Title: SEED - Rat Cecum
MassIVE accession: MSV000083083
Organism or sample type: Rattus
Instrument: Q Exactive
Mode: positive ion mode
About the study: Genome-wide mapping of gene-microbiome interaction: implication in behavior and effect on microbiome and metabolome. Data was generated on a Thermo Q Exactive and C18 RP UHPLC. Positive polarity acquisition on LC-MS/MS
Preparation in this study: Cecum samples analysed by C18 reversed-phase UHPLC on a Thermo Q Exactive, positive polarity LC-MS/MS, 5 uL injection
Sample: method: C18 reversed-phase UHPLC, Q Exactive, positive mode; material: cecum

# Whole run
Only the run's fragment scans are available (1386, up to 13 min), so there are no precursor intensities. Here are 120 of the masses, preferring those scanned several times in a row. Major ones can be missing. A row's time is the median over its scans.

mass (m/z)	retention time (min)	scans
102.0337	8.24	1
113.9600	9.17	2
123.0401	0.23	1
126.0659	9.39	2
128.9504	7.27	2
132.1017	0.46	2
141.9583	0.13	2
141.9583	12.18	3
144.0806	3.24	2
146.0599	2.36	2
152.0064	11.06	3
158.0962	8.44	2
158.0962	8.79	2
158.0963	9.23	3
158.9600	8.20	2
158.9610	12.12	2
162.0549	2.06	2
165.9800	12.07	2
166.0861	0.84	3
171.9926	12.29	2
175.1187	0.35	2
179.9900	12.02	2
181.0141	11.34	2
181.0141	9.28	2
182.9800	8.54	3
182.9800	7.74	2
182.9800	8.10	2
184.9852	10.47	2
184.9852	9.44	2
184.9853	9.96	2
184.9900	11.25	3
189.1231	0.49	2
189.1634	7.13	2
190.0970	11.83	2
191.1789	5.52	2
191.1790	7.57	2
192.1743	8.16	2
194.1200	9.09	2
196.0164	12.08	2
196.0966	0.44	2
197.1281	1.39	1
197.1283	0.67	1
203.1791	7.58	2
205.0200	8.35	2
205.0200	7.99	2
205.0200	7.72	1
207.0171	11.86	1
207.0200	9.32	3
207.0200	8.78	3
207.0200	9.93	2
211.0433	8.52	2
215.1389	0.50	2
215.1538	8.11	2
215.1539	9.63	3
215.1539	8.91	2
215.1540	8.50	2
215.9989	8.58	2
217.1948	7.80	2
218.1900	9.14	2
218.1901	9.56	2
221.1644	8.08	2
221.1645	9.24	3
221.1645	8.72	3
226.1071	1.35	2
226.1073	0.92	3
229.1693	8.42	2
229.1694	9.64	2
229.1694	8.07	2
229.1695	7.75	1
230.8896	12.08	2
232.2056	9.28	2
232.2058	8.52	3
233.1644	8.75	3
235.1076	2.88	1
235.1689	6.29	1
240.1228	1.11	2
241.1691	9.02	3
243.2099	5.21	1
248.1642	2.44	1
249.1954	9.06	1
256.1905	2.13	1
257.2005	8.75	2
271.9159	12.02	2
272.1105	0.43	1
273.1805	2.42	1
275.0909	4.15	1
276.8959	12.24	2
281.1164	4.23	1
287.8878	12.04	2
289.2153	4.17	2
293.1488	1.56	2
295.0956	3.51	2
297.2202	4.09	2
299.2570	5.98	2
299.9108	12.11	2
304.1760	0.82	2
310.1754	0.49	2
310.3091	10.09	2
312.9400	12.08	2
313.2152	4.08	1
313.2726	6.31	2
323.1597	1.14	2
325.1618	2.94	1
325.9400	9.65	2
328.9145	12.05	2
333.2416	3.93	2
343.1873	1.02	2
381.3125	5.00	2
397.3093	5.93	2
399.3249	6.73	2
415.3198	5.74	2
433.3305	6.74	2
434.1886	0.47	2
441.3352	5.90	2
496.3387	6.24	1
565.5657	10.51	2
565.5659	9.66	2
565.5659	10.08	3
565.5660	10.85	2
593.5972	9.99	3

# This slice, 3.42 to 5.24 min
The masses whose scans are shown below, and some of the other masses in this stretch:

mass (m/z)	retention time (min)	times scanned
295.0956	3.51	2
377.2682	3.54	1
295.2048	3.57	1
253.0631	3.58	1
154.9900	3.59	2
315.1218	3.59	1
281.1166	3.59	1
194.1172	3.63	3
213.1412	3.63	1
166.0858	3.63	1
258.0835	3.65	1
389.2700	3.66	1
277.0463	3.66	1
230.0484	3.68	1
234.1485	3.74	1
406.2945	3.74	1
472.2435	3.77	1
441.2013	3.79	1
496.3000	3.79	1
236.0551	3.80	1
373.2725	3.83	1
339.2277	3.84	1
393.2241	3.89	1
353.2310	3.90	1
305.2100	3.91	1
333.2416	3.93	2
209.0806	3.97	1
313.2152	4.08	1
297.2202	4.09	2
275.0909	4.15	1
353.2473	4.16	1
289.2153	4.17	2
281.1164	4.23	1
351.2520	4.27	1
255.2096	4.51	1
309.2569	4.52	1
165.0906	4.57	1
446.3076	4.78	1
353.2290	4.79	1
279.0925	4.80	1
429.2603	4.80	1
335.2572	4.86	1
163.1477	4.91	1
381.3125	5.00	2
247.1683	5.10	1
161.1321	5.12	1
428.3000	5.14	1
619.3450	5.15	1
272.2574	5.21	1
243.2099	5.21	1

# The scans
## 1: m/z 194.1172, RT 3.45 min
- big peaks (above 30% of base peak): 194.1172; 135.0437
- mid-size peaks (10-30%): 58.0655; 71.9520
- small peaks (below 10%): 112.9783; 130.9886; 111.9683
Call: Ion C11H16NO2+, likely [M]+ of C11H16NO2; structure open. Estimated probability 0.81.
Candidates for C11H16NO2 [M]+, with the chance of each: (4-carboxyphenyl)methyl-trimethylazanium, C[N+](C)(C)Cc1ccc(C(=O)O)cc1 48%; (3-carboxyphenyl)methyl-trimethylazanium, C[N+](C)(C)Cc1cccc(C(=O)O)c1 3%; not listed 49%

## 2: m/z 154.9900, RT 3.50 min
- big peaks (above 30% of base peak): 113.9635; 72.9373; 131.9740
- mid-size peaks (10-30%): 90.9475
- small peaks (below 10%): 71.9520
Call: Likely inorganic or metal-containing ion. Estimated probability 0.80.

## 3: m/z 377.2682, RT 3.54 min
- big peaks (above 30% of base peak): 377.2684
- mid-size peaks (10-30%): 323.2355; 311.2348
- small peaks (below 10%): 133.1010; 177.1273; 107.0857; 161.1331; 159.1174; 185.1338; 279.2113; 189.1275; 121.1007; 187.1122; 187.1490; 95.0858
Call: Best ion formula, uncertain: C23H37O4+. Estimated probability 0.77.
Candidates for C23H36O4 [M+H]+, with the chance of each: CC(CCC(=O)O)C1CCC2C3CCC4CC(O)CCC4(C)C3CC(=O)C12 10%; CC(CC(=O)O)C1CCC2C3C(=O)CC4CC(O)CCC4(C)C3CCC12C 10%; CC(=O)C1(C)CCC2C3CC(C)(O)C4(O)CC(=O)CCC4(C)C3CCC21C 10%; CC12CCC3C(C(=O)CC4CC(O)CCC43C)C1CCC2CCCC(=O)O 5%; not listed 65%

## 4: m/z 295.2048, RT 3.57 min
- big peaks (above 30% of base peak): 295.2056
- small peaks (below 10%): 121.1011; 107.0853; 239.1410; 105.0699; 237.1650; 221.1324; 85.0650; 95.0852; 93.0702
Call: The ion is C21H27O+. A better scan would help confirm this. Estimated probability 0.98.
Candidates, with the chance of each: dydrogesterone, CC(=O)C1CCC2C3C=CC4=CC(=O)CCC4(C)C3CCC12C as [M+H-H2O]+ 43%; C#CC1(O)C=CC2C3CCC4CC(=O)CCC4(C)C3CCC21C as [M+H-H2O]+ 4%; 2,6,11,15-tetramethylheptadeca-2,4,6,8,10,12,14,16-octaenal, C=CC(C)=CC=CC(C)=CC=CC=C(C)C=CC=C(C)C=O as [M+H]+ 4%; CC(C)(O)c1ccc2c(c1)CCC1C2CCC2(C)C(=O)CCC12 as [M+H-H2O]+ (in silico) 3%; not listed 46%

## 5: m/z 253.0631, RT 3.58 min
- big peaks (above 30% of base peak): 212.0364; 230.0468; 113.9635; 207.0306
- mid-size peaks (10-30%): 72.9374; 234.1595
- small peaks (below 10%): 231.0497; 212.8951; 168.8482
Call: Likely iron adduct ion: FeC10H17N2O2+. Estimated probability 0.66.

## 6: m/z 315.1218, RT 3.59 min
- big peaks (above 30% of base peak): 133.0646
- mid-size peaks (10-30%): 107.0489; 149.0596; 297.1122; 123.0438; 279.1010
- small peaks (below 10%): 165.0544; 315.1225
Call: Fragments: 297.1122 C18H17O4+, 149.0596 C9H9O2+, 133.0646 C9H9O+, 107.0489 C7H7O+. Ion C18H19O5+, likely [M+H]+ of C18H18O5; structure open. Estimated probability 0.99.
Candidates for C18H18O5 [M+H]+, with the chance of each: 5-Hydroxyenterolactone, O=C1OCC(Cc2cccc(O)c2)C1Cc1cc(O)cc(O)c1 26%; 4'-Hydroxyenterolactone, O=C1OCC(Cc2ccc(O)c(O)c2)C1Cc1cccc(O)c1 10%; 4-Hydroxyenterolactone, O=C1OCC(Cc2cccc(O)c2)C1Cc1ccc(O)c(O)c1 8%; 6'-Hydroxyenterolactone, O=C1OCC(Cc2cc(O)ccc2O)C1Cc1cccc(O)c1 4%; 6-Hydroxyenterolactone, O=C1OCC(Cc2cccc(O)c2)C1Cc1cc(O)ccc1O 4%; not listed 48%

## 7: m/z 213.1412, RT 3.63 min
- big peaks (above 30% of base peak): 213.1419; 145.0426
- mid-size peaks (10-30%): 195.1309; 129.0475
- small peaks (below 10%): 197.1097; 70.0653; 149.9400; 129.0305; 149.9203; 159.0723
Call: Likely inorganic or metal-containing ion. A better scan would help confirm this. Estimated probability 0.78.

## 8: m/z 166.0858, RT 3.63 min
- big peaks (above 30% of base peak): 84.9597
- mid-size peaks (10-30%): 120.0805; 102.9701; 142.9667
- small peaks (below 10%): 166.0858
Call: The ion is C9H12NO2+. Some main peaks are unassigned, so the spectrum may be mixed.

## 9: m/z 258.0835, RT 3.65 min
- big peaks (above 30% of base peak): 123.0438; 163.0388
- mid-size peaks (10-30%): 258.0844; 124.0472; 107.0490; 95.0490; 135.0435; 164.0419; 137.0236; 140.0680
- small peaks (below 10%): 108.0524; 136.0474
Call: Likely Dihydrodaidzein, O=C1c2ccc(O)cc2OCC1c1ccc(O)cc1 (C15H12O4, [M+H]+). What was isolated is the M+1 isotope of that ion. Estimated probability 0.71.

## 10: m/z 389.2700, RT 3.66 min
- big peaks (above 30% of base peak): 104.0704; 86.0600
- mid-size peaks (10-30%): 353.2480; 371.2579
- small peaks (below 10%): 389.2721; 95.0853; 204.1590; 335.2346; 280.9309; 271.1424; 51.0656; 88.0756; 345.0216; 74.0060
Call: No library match. Formula: undetermined. Losses from the precursor: 2 H2O to 353.2480. Small ions: 104.0704 C4H10NO2+, 95.0853 C7H11+, 86.0600 C4H8NO+.

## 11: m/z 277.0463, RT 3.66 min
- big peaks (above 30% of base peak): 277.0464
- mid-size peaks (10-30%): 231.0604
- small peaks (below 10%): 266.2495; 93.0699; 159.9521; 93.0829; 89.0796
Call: The ion is C15H10NaO4+. Another ion of the same compound would help confirm this.

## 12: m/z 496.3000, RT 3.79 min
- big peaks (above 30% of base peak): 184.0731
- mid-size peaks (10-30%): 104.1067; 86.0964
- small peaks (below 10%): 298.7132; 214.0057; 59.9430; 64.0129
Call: Assigned ions: 184.0731 C5H15NO4P+, 104.1067 C5H14NO+, 86.0964 C5H12N+. Lipid PC 15:0 (C23H46NO8P, [M+H]+); chains and positions are not fixed. Estimated probability 0.91.

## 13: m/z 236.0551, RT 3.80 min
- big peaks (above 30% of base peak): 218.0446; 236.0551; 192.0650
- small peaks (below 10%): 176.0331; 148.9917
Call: Ion C11H10NO5+, likely [M+H]+ of C11H9NO5; structure open. Estimated probability 0.82.
Candidates for C11H9NO5 [M+H]+, with the chance of each: C=C1Oc2cc(OC)cc(C(=O)O)c2NC1=O 24%; 3-(3,5-dioxomorpholin-4-yl)benzoic acid, O=C(O)c1cccc(N2C(=O)COCC2=O)c1 4%; not listed 72%

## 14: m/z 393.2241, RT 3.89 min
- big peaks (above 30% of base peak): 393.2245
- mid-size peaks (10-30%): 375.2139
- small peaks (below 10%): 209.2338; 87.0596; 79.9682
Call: The ion is C20H34NaO6+. Estimated probability 0.94.
Candidates for C20H34O6 [M+Na]+, with the chance of each: Kalmanol, CC1(O)CC2(O)CC(O)C3(O)C(CC(O)C3(C)C)C(C)(O)C3CCC1C32 27%; grayanotoxin III, CC1(O)CC23CC(O)C4(O)C(CC(O)C4(C)C)C(C)(O)C2CCC1C3O 14%; not listed 59%

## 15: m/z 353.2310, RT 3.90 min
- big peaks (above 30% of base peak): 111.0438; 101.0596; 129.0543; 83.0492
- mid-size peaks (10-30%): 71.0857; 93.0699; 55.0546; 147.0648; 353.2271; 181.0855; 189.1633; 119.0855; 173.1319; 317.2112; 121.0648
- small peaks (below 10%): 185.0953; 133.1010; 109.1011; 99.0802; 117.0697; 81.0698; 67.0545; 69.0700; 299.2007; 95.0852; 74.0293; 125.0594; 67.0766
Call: Fragment formulas: 129.0543 C6H9O3+, 111.0438 C6H7O2+, 101.0596 C5H9O2+, 83.0492 C5H7O+. The ion is C20H33O5+. Estimated probability 1.00.

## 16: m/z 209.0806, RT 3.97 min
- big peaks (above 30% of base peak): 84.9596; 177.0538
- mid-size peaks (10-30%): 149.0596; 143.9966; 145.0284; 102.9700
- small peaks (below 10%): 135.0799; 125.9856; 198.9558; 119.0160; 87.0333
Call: The ion is C11H13O4+. A better scan would help confirm this. Some main peaks are unassigned, so the spectrum may be mixed.

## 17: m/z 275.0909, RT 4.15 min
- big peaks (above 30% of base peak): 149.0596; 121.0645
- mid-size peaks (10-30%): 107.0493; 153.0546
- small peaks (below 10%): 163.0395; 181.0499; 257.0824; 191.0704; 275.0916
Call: Peaks explained: 153.0546 C8H9O3+, 149.0596 C9H9O2+, 121.0645 C8H9O+, 107.0493 C7H7O+. Ion C15H15O5+, likely [M+H]+ of C15H14O5; structure open. Estimated probability 0.98. Likely class: Stilbenes.
Candidates for C15H14O5 [M+H]+, with the chance of each: 6'-Hydroxy-O-desmethylangolensin, CC(C(=O)c1c(O)cc(O)cc1O)c1ccc(O)cc1 27%; 3'-Hydroxy-O-desmethylangolensin, CC(C(=O)c1ccc(O)c(O)c1O)c1ccc(O)cc1 17%; 5'-Hydroxy-O-desmethylangolensin, CC(C(=O)c1cc(O)c(O)cc1O)c1ccc(O)cc1 14%; 2,5-dihydroxy-4-[1-(4-hydroxyphenyl)ethyl]benzoic acid, CC(c1ccc(O)cc1)c1cc(O)c(C(=O)O)cc1O 4%; not listed 38%

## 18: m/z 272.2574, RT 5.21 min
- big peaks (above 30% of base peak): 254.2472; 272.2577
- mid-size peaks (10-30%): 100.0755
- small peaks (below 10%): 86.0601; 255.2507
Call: Ion C16H34NO2+, likely [M+H]+ of C16H33NO2; structure open. Estimated probability 0.81.
Candidates for C16H33NO2 [M+H]+, with the chance of each: CCCCCCCCCCCCN1CCOC(O)C1 (in silico) 11%; not listed 89%

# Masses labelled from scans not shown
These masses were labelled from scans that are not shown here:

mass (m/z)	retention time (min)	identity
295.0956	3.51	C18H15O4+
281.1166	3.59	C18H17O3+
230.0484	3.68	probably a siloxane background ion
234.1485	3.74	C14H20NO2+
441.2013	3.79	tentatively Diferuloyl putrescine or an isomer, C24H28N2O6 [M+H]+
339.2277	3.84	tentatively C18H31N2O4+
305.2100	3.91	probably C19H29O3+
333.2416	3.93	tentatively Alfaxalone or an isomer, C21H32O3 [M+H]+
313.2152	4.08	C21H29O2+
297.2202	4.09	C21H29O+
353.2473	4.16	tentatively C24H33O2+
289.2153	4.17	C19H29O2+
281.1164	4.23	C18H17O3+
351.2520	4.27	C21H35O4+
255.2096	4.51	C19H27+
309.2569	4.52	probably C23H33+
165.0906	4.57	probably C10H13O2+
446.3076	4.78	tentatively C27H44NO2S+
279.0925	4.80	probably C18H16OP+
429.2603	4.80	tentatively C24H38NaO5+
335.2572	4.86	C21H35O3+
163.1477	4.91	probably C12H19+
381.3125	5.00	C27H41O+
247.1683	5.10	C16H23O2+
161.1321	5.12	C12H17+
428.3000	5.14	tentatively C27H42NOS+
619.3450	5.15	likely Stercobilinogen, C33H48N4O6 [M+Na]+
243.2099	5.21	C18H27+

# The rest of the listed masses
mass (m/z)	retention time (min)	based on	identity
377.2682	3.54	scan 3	tentatively C23H37O4+
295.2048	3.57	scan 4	probably C21H27O+
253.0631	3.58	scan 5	probably an iron adduct ion
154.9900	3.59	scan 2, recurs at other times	probably an inorganic or metal-containing ion (perhaps background, or a peak's tail)
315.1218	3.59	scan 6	probably C18H18O5 [M+H]+
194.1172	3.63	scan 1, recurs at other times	probably C11H16NO2 [M]+ (perhaps background, or a peak's tail)
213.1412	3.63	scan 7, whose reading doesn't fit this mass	not assigned
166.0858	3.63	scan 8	probably C9H12NO2+ (the spectrum may be mixed)
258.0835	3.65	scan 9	perhaps an isotope peak of C15H13O4+
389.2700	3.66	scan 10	not assigned
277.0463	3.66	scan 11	probably C15H10NaO4+
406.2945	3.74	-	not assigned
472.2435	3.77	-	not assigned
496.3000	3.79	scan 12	PC 15:0, C23H46NO8P [M+H]+
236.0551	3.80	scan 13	probably C11H9NO5 [M+H]+
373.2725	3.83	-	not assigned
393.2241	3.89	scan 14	C20H34NaO6+
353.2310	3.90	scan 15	C20H33O5+
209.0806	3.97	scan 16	probably C11H13O4+ (the spectrum may be mixed)
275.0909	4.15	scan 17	probably C15H14O5 [M+H]+
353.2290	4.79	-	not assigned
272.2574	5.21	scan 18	probably C16H33NO2 [M+H]+